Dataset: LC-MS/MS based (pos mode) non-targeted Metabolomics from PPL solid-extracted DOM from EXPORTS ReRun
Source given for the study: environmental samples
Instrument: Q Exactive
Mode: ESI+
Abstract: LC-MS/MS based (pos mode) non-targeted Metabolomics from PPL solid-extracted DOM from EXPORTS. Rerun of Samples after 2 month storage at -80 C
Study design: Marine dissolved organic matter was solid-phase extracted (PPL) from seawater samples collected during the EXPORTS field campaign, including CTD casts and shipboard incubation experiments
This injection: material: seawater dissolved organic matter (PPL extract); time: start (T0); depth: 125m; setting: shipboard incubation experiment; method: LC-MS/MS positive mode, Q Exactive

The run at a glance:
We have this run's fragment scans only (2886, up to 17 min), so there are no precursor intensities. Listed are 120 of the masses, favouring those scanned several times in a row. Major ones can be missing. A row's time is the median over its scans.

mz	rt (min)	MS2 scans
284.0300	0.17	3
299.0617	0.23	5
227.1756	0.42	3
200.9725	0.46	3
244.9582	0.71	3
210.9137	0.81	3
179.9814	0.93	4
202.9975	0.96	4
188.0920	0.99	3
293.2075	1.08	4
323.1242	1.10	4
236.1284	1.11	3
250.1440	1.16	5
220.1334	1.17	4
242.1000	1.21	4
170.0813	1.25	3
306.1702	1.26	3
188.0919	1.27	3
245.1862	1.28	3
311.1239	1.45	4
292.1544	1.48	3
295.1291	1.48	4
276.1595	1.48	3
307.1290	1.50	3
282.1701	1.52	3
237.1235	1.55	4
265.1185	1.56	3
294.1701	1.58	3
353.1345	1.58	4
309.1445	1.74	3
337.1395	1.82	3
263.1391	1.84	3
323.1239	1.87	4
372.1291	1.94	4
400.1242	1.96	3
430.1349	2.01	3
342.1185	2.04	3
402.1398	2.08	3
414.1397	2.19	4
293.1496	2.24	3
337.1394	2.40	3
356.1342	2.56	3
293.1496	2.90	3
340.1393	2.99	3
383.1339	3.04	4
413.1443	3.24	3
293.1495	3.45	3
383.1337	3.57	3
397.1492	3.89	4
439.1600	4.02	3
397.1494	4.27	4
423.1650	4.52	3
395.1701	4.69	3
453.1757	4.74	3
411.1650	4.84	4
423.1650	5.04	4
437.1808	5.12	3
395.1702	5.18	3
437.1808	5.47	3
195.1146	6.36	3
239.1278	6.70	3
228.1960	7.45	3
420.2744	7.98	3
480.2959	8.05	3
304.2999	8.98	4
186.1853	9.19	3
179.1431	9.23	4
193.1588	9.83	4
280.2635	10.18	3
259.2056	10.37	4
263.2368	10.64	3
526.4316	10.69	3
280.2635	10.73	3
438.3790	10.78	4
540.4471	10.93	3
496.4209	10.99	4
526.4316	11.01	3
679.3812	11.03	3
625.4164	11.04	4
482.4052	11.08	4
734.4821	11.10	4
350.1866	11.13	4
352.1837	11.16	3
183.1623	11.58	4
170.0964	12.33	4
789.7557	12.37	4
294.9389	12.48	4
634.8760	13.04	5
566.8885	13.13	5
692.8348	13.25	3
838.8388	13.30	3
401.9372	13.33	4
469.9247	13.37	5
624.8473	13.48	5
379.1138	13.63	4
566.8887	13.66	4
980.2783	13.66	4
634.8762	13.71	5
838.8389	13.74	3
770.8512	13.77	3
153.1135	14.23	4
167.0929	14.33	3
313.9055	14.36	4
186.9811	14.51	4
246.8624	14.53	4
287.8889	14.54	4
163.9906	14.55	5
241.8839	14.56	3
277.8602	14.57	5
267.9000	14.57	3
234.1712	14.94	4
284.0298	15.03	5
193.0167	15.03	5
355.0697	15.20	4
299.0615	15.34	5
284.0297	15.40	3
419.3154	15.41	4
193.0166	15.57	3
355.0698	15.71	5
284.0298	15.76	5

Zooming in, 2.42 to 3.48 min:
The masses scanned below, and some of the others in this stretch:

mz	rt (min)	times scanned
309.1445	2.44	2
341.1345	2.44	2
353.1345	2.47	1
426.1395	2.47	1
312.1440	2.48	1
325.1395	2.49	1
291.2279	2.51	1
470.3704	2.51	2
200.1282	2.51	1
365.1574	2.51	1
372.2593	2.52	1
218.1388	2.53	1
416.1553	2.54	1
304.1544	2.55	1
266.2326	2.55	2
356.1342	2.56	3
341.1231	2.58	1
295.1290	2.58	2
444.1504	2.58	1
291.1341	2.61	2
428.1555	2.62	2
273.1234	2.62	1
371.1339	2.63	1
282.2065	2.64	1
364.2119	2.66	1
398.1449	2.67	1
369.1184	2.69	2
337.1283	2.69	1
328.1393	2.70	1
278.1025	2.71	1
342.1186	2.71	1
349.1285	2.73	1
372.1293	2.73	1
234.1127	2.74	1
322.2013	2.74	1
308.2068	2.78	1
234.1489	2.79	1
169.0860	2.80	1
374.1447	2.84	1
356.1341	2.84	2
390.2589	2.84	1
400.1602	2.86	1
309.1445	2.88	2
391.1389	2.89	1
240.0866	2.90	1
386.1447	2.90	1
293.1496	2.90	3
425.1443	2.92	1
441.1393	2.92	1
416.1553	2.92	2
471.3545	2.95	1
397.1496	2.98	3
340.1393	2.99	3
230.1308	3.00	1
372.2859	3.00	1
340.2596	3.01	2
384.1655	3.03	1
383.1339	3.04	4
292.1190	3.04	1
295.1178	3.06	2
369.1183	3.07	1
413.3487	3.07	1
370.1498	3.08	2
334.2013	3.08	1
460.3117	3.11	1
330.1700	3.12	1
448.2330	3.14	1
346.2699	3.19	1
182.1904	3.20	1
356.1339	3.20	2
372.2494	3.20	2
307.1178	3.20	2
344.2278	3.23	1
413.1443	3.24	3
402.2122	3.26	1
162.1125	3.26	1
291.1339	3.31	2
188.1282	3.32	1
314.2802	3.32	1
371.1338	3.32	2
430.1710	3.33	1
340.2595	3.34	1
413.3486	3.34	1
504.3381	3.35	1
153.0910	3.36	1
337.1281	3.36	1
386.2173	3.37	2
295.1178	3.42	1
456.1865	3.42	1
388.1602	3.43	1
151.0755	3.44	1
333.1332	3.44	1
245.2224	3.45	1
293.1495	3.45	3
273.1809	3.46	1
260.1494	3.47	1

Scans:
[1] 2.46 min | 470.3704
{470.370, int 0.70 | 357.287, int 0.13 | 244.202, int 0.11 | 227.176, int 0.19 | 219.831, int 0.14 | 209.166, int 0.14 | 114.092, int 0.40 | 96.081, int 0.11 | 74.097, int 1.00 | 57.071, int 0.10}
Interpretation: Likely formula C24H47N5O4 ([M+H]+, ion C24H48N5O4+).
Fragment ions:
470.370 C24H48N5O4+ (precursor)
357.287 C18H37N4O3+ loss of C6H11NO
227.176 C12H23N2O2+
209.166 C12H21N2O+
114.092 C6H12NO+
96.081 C6H10N+
74.097 C4H12N+
57.071 C4H9+
Chance of each structure for C24H47N5O4 [M+H]+:
NCCCCCC(=O)NCCCCCC(=O)NCCCCCC(=O)NCCCCCC(N)=O (in silico): 0.15
something else: 0.85

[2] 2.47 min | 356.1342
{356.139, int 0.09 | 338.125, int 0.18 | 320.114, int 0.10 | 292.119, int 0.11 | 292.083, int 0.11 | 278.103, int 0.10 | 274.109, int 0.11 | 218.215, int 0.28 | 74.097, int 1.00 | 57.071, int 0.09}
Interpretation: Composition C16H22NO8+; not identified further.
Fragment ions:
338.125 C16H20NO7+ loss of H2O
320.114 C16H18NO6+ loss of 2 H2O
292.119 C15H18NO5+ loss of CH2O2 + H2O
278.103 C14H16NO5+ loss of C2H6O3
74.097 C4H12N+
57.071 C4H9+

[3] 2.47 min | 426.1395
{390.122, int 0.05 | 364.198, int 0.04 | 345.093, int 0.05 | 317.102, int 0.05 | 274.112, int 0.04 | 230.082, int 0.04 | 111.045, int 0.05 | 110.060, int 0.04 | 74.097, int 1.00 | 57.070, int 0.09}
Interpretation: Composition C19H24NO10+; not identified further. This ion alone may not settle the call.
Fragment ions:
230.082 C13H12NO3+ loss of C6H12O7
111.045 C6H7O2+
74.097 C4H12N+
57.070 C4H9+

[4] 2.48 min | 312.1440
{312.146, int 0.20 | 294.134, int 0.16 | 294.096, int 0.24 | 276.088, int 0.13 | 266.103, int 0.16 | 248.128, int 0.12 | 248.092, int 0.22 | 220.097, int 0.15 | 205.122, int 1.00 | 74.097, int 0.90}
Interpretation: Composition C15H22NO6+; not identified further.
Fragment ions:
312.146 C15H22NO6+ (precursor)
294.134 C15H20NO5+ loss of H2O
266.103 C13H16NO5+ loss of C2H6O
248.092 C13H14NO4+
220.097 C12H14NO3+ loss of C3H8O3
205.122 C13H17O2+ loss of C2H5NO4
74.097 C4H12N+
Chance of each structure for C15H21NO6 [M+H]+:
Domoic acid, CC(=CC=CC(C)C(=O)O)C1CNC(C(=O)O)C1CC(=O)O: 0.09
CC(C)CC(NC(Cc1ccc(O)c(O)c1)C(=O)O)C(=O)O: 0.06
O=C(O)CC(C(=O)O)N(C(=O)C1CCCCC1)C(=O)C1CC1 (in silico): 0.03
something else: 0.82

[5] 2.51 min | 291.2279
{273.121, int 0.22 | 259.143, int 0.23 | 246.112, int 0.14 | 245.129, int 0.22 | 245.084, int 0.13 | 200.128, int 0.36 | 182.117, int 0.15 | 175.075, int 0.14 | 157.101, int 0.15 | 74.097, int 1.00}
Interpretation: Small ions: 74.097 C4H12N+.

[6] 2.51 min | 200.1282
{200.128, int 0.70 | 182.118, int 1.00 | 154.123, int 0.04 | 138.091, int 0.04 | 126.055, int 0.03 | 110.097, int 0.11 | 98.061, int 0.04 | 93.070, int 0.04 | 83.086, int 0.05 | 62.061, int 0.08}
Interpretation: Composition C10H18NO3+; not identified further.
Fragment ions:
200.128 C10H18NO3+ (precursor)
182.118 C10H16NO2+ loss of H2O
154.123 C9H16NO+ loss of CH2O2
138.091 C8H12NO+ loss of C2H6O2
110.097 C7H12N+ loss of C3H6O3
98.061 C5H8NO+ loss of C5H10O2
83.086 C6H11+ loss of C4H7NO3
62.061 C2H8NO+ loss of C8H10O2

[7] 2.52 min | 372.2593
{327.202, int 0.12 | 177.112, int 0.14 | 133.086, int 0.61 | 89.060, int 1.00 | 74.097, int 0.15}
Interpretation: Likely formula C16H34O8 ([M+NH4]+, ion C16H38NO8+).
Fragment ions:
327.202 C14H31O8+ loss of C2H7N
177.112 C8H17O4+
133.086 C6H13O3+
89.060 C4H9O2+

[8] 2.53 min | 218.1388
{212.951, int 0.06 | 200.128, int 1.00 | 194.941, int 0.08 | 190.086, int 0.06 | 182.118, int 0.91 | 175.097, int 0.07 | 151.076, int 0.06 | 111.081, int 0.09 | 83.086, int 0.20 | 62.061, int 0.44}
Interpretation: Composition C10H20NO4+; not identified further.
Fragment ions:
200.128 C10H18NO3+ loss of H2O
182.118 C10H16NO2+ loss of 2 H2O
175.097 C8H15O4+ loss of C2H5N
151.076 C9H11O2+
111.081 C7H11O+ loss of C3H9NO3
83.086 C6H11+ loss of C4H9NO4
62.061 C2H8NO+ loss of C8H12O3

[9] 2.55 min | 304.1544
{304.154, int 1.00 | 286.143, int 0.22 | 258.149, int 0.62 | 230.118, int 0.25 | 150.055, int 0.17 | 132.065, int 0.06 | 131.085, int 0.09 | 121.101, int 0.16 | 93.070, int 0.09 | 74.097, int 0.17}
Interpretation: Likely formula C17H21NO4 ([M+H]+, ion C17H22NO4+).
Fragment ions:
304.154 C17H22NO4+ (precursor)
258.149 C16H20NO2+ loss of CH2O2
230.118 C14H16NO2+ loss of C3H6O2
150.055 C8H8NO2+ loss of C9H14O2
132.065 C5H10NO3+ loss of C12H12O
131.085 C10H11+ loss of C7H11NO4
121.101 C9H13+ loss of C8H9NO4
93.070 C7H9+
74.097 C4H12N+

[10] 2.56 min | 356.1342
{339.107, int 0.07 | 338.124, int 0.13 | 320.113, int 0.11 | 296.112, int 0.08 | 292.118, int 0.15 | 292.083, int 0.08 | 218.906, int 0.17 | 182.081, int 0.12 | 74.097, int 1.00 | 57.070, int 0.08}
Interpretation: Composition C16H22NO8+; not identified further.
Fragment ions:
338.124 C16H20NO7+ loss of H2O
320.113 C16H18NO6+ loss of 2 H2O
292.118 C15H18NO5+ loss of CH2O2 + H2O
292.083 C14H14NO6+
182.081 C9H12NO3+ loss of C7H10O5
74.097 C4H12N+
57.070 C4H9+

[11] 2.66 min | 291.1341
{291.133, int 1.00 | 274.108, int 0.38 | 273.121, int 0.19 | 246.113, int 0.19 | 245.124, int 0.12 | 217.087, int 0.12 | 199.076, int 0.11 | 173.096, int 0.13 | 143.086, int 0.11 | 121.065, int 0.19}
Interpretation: Ion formula probably C15H19N2O4+.
Fragment ions:
291.133 C15H19N2O4+ (precursor)
274.108 C15H16NO4+ loss of NH3
246.113 C14H16NO3+ loss of CH3NO
217.087 C13H13O3+ loss of C2H6N2O
199.076 C13H11O2+ loss of C2H8N2O2
173.096 C12H13O+ loss of C3H6N2O3
143.086 C11H11+ loss of C4H8N2O4
121.065 C8H9O+ loss of C7H10N2O3

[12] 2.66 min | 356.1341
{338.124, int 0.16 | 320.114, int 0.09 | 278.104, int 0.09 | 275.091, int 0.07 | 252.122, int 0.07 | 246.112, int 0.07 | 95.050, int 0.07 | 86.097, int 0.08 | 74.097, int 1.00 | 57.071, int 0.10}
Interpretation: Composition C16H22NO8+; not identified further.
Fragment ions:
338.124 C16H20NO7+ loss of H2O
320.114 C16H18NO6+ loss of 2 H2O
278.104 C14H16NO5+ loss of C2H6O3
246.112 C14H16NO3+ loss of C2H6O5
95.050 C6H7O+
86.097 C5H12N+
74.097 C4H12N+
57.071 C4H9+

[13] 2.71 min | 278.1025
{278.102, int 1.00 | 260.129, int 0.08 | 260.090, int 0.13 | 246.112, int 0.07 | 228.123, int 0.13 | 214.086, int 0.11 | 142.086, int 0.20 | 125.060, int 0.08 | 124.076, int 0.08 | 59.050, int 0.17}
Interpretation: Composition C14H16NO5+; not identified further.
Fragment ions:
278.102 C14H16NO5+ (precursor)
214.086 C13H12NO2+ loss of CH2O2 + H2O
142.086 C7H12NO2+ loss of C7H4O3
125.060 C7H9O2+ loss of C7H7NO3
124.076 C7H10NO+ loss of C7H6O4
59.050 C3H7O+

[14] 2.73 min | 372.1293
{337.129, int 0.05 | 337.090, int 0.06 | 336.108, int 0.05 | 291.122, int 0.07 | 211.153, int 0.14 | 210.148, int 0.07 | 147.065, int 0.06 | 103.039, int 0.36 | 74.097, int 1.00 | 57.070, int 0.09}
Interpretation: Composition C16H22NO9+; not identified further.
Fragment ions:
147.065 C6H11O4+
103.039 C4H7O3+
57.070 C4H9+

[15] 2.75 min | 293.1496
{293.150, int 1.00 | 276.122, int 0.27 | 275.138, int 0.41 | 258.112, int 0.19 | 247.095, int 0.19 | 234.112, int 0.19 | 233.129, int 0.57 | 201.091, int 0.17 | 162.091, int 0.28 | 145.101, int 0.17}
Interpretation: Composition C15H21N2O4+; not identified further.
Fragment ions:
293.150 C15H21N2O4+ (precursor)
258.112 C15H16NO3+ loss of H2O + NH3
234.112 C13H16NO3+ loss of C2H5NO
233.129 C13H17N2O2+ loss of C2H4O2
201.091 C13H13O2+ loss of C2H8N2O2
162.091 C10H12NO+ loss of C5H9NO3
145.101 C11H13+ loss of C4H8N2O4
Chance of each structure for C15H20N2O4 [M+H]+:
Bripiodionen, CC(C)C1OC(=C2C(=O)C(CC(N)=O)N=C2O)C=CC1C: 0.11
Epiderstatin, CC1CC(C)C(O)=NC1=CC(=O)CC1CC(=O)N=C(O)C1: 0.11
something else: 0.78

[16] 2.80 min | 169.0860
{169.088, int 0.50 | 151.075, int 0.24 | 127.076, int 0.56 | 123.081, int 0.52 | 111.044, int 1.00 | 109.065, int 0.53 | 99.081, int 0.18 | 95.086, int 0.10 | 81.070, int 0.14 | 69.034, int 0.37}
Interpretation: Composition C9H13O3+; not identified further.
Fragment ions:
169.088 C9H13O3+ (precursor)
151.075 C9H11O2+ loss of H2O
127.076 C7H11O2+ loss of C2H2O
123.081 C8H11O+ loss of CH2O2
111.044 C6H7O2+ loss of C3H6O
109.065 C7H9O+ loss of C2H4O2
99.081 C6H11O+ loss of C3H2O2
95.086 C7H11+ loss of C2H2O3
81.070 C6H9+ loss of C3H4O3
69.034 C4H5O+ loss of C5H8O2
Chance of each structure for C9H12O3 [M+H]+:
3-methyl-2-(3-oxobutyl)-2H-furan-5-one, CC(=O)CCC1OC(=O)C=C1C: 0.18
Epoxyoxophorone, CC1(C)CC(=O)C2OC2(C)C1=O: 0.04
2-(3-oxobutyl)cyclopentane-1,3-dione, CC(=O)CCC1C(=O)CCC1=O: 0.03
CC(=O)CCC1=C(C)COC1=O (in silico): 0.03
something else: 0.72

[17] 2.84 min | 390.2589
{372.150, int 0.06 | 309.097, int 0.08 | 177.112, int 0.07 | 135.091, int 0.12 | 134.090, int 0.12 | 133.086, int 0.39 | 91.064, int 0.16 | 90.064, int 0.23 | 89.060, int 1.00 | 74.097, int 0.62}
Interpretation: Small ions: 133.086 C6H13O3+, 89.060 C4H9O2+, 74.097 C4H12N+.

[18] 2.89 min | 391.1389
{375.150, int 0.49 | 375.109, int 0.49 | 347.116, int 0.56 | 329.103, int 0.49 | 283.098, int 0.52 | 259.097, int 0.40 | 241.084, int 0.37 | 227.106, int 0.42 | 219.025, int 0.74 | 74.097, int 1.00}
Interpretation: Composition C20H23O8+; not identified further. This scan alone may not settle the call.

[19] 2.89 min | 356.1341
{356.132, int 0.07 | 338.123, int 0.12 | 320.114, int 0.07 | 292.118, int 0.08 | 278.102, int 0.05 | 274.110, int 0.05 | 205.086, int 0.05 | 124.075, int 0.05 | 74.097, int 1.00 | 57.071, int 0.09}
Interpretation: Composition C16H22NO8+; not identified further.
Fragment ions:
356.132 C16H22NO8+ (precursor)
320.114 C16H18NO6+ loss of 2 H2O
205.086 C12H13O3+ loss of C4H9NO5
124.075 C7H10NO+
74.097 C4H12N+
57.071 C4H9+

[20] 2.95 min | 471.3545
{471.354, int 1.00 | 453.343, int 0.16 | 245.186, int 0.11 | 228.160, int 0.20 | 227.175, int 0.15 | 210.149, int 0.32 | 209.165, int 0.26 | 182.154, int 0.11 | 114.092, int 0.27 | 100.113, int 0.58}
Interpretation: Likely formula C24H46N4O5 ([M+H]+, ion C24H47N4O5+).
Fragment ions:
471.354 C24H47N4O5+ (precursor)
245.186 C12H25N2O3+
228.160 C12H22NO3+
227.175 C12H23N2O2+
210.149 C12H20NO2+
209.165 C12H21N2O+
182.154 C11H20NO+
114.092 C6H12NO+
100.113 C6H14N+

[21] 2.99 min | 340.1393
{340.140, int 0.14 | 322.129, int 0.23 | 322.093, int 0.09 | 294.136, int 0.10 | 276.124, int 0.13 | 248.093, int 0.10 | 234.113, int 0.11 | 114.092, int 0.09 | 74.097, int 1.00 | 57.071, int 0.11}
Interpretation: Likely formula C16H21NO7 ([M+H]+, ion C16H22NO7+).
Fragment ions:
340.140 C16H22NO7+ (precursor)
322.129 C16H20NO6+ loss of H2O
276.124 C15H18NO4+ loss of CH2O2 + H2O
248.093 C13H14NO4+ loss of C3H8O3
234.113 C13H16NO3+ loss of C3H6O4
114.092 C6H12NO+
74.097 C4H12N+
57.071 C4H9+

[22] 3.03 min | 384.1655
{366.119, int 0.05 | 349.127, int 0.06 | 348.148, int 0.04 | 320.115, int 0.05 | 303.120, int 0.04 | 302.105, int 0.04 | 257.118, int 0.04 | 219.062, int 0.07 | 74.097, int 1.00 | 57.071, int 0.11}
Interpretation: Composition C18H26NO8+; not identified further.
Fragment ions:
57.071 C4H9+

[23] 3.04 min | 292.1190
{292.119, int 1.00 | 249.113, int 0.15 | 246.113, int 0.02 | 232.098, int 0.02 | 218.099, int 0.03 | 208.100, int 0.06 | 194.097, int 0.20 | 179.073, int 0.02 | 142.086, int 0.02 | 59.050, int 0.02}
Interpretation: Reads as calcium adduct ion (CaC12H23NO3Na+).

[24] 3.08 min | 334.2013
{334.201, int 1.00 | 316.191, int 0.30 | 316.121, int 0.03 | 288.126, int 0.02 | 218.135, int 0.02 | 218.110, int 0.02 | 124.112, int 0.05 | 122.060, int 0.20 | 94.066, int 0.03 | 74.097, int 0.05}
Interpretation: Likely formula C19H27NO4 ([M+H]+, ion C19H28NO4+).
Fragment ions:
334.201 C19H28NO4+ (precursor)
316.191 C19H26NO3+ loss of H2O
124.112 C8H14N+
122.060 C7H8NO+
94.066 C6H8N+
74.097 C4H12N+

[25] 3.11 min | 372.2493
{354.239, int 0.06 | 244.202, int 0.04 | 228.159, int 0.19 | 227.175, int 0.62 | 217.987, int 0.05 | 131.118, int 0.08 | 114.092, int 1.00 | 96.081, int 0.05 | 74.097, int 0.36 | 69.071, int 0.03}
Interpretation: Likely formula C18H33N3O5 ([M+H]+, ion C18H34N3O5+).
Fragment ions:
354.239 C18H32N3O4+ loss of H2O
228.159 C12H22NO3+ loss of C6H12N2O2
227.175 C12H23N2O2+ loss of C6H11NO3
131.118 C6H15N2O+
114.092 C6H12NO+
96.081 C6H10N+
74.097 C4H12N+

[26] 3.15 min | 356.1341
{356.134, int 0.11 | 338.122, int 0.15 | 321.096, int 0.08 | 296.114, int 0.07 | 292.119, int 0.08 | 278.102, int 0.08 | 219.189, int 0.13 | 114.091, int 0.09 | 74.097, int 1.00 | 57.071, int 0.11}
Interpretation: Composition C16H22NO8+; not identified further.
Fragment ions:
356.134 C16H22NO8+ (precursor)
296.114 C14H18NO6+ loss of C2H4O2
292.119 C15H18NO5+ loss of CH2O2 + H2O
278.102 C14H16NO5+ loss of C2H6O3
114.091 C6H12NO+
74.097 C4H12N+
57.071 C4H9+

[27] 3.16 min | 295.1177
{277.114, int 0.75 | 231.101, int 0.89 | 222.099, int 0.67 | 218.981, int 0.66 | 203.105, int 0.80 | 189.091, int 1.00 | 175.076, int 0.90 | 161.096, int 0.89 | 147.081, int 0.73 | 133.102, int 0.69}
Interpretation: Likely formula C15H18O6 ([M+H]+, ion C15H19O6+).
Fragment ions:
189.091 C12H13O2+ loss of C3H6O4
175.076 C11H11O2+ loss of C4H8O4
161.096 C11H13O+ loss of C4H6O5
147.081 C10H11O+ loss of C5H8O5
133.102 C10H13+ loss of C5H6O6

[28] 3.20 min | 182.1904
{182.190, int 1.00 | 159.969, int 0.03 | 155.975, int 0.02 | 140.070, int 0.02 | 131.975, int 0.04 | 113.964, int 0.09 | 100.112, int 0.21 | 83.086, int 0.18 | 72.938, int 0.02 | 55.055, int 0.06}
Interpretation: Composition C12H24N+; not identified further.
Fragment ions:
182.190 C12H24N+ (precursor)
100.112 C6H14N+ loss of C6H10
83.086 C6H11+ loss of C6H13N
55.055 C4H7+ loss of C8H17N

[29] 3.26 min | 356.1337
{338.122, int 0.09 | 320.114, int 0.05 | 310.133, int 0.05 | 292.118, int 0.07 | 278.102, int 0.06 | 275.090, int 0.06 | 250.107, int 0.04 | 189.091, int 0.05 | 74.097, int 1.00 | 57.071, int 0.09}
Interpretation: Composition C16H22NO8+; not identified further.
Fragment ions:
320.114 C16H18NO6+ loss of 2 H2O
292.118 C15H18NO5+ loss of CH2O2 + H2O
189.091 C12H13O2+ loss of C4H9NO6
74.097 C4H12N+
57.071 C4H9+

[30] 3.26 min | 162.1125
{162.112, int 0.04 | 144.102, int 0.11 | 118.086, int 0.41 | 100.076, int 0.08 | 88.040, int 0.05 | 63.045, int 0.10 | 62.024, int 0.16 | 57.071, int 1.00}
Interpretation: Composition C7H16NO3+; not identified further.
Fragment ions:
162.112 C7H16NO3+ (precursor)
144.102 C7H14NO2+ loss of H2O
118.086 C5H12NO2+ loss of C2H4O
100.076 C5H10NO+ loss of C2H6O2
88.040 C3H6NO2+ loss of C4H10O
63.045 C2H7O2+ loss of C5H9NO
62.024 CH4NO2+ loss of C6H12O
57.071 C4H9+ loss of C3H7NO3

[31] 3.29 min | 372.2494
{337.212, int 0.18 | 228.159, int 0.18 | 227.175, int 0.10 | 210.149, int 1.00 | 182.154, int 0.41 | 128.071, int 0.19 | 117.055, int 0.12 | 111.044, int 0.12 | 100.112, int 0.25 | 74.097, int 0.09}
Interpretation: Likely formula C18H33N3O5 ([M+H]+, ion C18H34N3O5+).
Fragment ions:
228.159 C12H22NO3+ loss of C6H12N2O2
227.175 C12H23N2O2+ loss of C6H11NO3
210.149 C12H20NO2+ loss of C6H14N2O3
182.154 C11H20NO+ loss of C7H14N2O4
128.071 C6H10NO2+
117.055 C5H9O3+
111.044 C6H7O2+
100.112 C6H14N+
74.097 C4H12N+

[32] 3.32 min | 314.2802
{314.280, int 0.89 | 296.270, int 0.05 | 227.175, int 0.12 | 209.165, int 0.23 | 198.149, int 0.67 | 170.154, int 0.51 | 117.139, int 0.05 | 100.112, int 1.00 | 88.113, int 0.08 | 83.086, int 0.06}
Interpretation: Likely formula C17H35N3O2 ([M+H]+, ion C17H36N3O2+).
Fragment ions:
314.280 C17H36N3O2+ (precursor)
296.270 C17H34N3O+ loss of H2O
227.175 C12H23N2O2+ loss of C5H13N
198.149 C11H20NO2+ loss of C6H16N2
170.154 C10H20NO+ loss of C7H16N2O
117.139 C6H17N2+ loss of C11H19NO2
100.112 C6H14N+
88.113 C5H14N+
83.086 C6H11+
Chance of each structure for C17H35N3O2 [M+H]+:
CCCCCNC(=O)CCCCC(=O)NCCCCCCN (in silico): 0.20
something else: 0.80

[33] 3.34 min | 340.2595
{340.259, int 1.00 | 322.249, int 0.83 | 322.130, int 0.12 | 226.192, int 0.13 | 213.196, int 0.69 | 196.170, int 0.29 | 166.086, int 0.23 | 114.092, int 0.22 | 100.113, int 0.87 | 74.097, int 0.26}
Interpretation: Composition C18H34N3O3+; not identified further.
Fragment ions:
340.259 C18H34N3O3+ (precursor)
322.249 C18H32N3O2+ loss of H2O
226.192 C12H24N3O+ loss of C6H10O2
213.196 C12H25N2O+ loss of C6H9NO2
196.170 C12H22NO+ loss of C6H12N2O2
166.086 C9H12NO2+ loss of C9H22N2O
114.092 C6H12NO+
100.113 C6H14N+
74.097 C4H12N+

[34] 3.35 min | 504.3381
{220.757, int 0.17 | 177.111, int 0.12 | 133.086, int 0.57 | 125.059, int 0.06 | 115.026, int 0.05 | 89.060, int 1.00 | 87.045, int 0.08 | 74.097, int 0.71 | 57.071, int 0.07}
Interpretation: Composition C22H50NO11+; not identified further. Likely class: Organooxygen compounds.
Fragment ions:
133.086 C6H13O3+
125.059 C7H9O2+
89.060 C4H9O2+
87.045 C4H7O2+
57.071 C4H9+

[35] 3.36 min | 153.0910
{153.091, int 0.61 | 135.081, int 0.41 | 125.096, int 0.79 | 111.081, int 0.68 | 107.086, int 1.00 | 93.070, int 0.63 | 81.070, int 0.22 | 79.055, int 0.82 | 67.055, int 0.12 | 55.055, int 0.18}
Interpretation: Composition C9H13O2+; not identified further.
Fragment ions:
153.091 C9H13O2+ (precursor)
135.081 C9H11O+ loss of H2O
125.096 C8H13O+ loss of CO
111.081 C7H11O+ loss of C2H2O
107.086 C8H11+ loss of CH2O2
93.070 C7H9+ loss of C2H4O2
81.070 C6H9+ loss of C3H4O2
79.055 C6H7+ loss of C3H6O2
67.055 C5H7+ loss of C4H6O2
55.055 C4H7+ loss of C5H6O2

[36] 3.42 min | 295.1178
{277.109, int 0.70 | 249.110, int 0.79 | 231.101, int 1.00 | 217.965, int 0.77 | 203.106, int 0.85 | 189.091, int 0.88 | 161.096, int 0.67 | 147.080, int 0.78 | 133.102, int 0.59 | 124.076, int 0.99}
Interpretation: Likely formula C15H18O6 ([M+H]+, ion C15H19O6+).
Fragment ions:
231.101 C14H15O3+ loss of CH2O2 + H2O
189.091 C12H13O2+ loss of C3H6O4
161.096 C11H13O+ loss of C4H6O5
147.080 C10H11O+ loss of C5H8O5
133.102 C10H13+ loss of C5H6O6

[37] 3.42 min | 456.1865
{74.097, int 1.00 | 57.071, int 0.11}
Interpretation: Ion formula probably C21H30NO10+. This ion alone may not settle the call.
Fragment ions:
57.071 C4H9+

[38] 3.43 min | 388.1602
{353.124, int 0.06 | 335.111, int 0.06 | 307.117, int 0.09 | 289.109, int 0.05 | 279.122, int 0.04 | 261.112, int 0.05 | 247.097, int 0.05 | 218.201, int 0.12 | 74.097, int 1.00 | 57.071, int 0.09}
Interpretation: Composition C17H26NO9+; not identified further.
Fragment ions:
353.124 C17H21O8+ loss of H2O + NH3
247.097 C14H15O4+
57.071 C4H9+

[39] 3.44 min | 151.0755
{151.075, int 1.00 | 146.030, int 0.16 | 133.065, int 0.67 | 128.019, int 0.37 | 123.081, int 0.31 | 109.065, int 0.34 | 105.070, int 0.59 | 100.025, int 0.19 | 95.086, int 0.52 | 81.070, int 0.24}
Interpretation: Composition C9H11O2+; not identified further.
Fragment ions:
151.075 C9H11O2+ (precursor)
133.065 C9H9O+ loss of H2O
123.081 C8H11O+ loss of CO
109.065 C7H9O+ loss of C2H2O
105.070 C8H9+ loss of CH2O2
95.086 C7H11+ loss of C2O2
81.070 C6H9+ loss of C3H2O2

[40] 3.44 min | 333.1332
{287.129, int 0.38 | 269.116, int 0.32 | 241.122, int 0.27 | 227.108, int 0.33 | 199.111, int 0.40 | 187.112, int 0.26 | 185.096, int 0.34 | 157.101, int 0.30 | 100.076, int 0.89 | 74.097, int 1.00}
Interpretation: Losses from the precursor: CH2O2 to 287.129, C6H8O6 to 157.101. Small ions: 157.101 C12H13+, 100.076 C5H10NO+, 74.097 C4H12N+.

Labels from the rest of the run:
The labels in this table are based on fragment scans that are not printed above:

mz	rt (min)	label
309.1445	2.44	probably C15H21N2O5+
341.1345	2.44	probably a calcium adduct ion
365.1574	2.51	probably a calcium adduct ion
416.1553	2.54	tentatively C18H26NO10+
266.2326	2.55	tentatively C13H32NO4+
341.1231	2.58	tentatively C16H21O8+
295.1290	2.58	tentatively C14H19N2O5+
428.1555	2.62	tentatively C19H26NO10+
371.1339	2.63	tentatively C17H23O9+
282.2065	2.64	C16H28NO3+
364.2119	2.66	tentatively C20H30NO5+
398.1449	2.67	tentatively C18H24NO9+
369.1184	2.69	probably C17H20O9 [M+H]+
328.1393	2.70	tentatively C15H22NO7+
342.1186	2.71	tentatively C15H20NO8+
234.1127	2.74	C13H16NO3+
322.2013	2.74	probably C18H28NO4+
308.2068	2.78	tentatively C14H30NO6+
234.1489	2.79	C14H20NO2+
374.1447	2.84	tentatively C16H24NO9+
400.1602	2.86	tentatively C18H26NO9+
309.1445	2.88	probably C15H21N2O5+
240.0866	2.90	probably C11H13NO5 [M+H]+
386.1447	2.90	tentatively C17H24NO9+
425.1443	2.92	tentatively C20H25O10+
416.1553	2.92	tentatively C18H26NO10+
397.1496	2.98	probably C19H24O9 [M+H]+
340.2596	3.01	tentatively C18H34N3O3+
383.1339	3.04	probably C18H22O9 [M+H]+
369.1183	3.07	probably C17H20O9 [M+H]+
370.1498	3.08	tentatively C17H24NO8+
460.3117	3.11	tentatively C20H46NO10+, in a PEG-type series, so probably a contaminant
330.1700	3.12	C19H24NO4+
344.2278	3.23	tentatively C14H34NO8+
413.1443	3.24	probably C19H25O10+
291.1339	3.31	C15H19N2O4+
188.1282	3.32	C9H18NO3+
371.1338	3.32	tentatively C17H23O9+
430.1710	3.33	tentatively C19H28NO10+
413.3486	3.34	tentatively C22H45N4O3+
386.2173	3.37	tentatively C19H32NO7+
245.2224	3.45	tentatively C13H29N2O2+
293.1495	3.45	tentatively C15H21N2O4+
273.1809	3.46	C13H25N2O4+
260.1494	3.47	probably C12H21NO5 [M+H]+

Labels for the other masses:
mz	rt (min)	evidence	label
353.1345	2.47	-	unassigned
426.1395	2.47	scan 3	probably C19H24NO10+
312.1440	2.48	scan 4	C15H22NO6+
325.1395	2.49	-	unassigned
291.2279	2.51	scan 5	unassigned
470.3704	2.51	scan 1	probably C24H47N5O4 [M+H]+
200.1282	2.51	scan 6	C10H18NO3+
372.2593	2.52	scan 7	probably C16H34O8 [M+NH4]+, in a PEG-type series, so probably a contaminant
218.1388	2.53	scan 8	C10H20NO4+
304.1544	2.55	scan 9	probably C17H21NO4 [M+H]+
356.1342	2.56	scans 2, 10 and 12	C16H22NO8+
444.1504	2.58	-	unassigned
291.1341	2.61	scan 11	tentatively C15H19N2O4+
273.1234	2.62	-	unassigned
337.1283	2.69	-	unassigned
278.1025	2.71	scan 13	C14H16NO5+
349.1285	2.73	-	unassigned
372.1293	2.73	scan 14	C16H22NO9+
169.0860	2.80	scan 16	C9H13O3+
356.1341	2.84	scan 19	C16H22NO8+
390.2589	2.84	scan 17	unassigned
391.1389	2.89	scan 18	probably C20H23O8+
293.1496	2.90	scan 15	C15H21N2O4+
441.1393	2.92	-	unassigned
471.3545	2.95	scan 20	probably C24H46N4O5 [M+H]+
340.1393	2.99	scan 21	probably C16H21NO7 [M+H]+
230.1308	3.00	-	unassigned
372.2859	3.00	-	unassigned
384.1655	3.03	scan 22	C18H26NO8+
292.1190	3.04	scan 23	probably a calcium adduct ion
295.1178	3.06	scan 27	probably C15H18O6 [M+H]+
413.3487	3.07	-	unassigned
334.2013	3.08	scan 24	probably C19H27NO4 [M+H]+
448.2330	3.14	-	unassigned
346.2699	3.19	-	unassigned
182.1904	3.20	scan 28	C12H24N+
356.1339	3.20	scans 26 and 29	C16H22NO8+
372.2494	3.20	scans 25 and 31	probably C18H33N3O5 [M+H]+
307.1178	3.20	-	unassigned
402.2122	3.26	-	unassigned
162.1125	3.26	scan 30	C7H16NO3+
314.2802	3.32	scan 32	probably C17H35N3O2 [M+H]+
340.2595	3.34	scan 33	C18H34N3O3+
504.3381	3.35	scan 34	C22H50NO11+, in a PEG-type series, so probably a contaminant
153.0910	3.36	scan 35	C9H13O2+
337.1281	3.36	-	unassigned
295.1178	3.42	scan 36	probably C15H18O6 [M+H]+
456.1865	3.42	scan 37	tentatively C21H30NO10+
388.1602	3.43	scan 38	C17H26NO9+
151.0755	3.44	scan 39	C9H11O2+
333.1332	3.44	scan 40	unassigned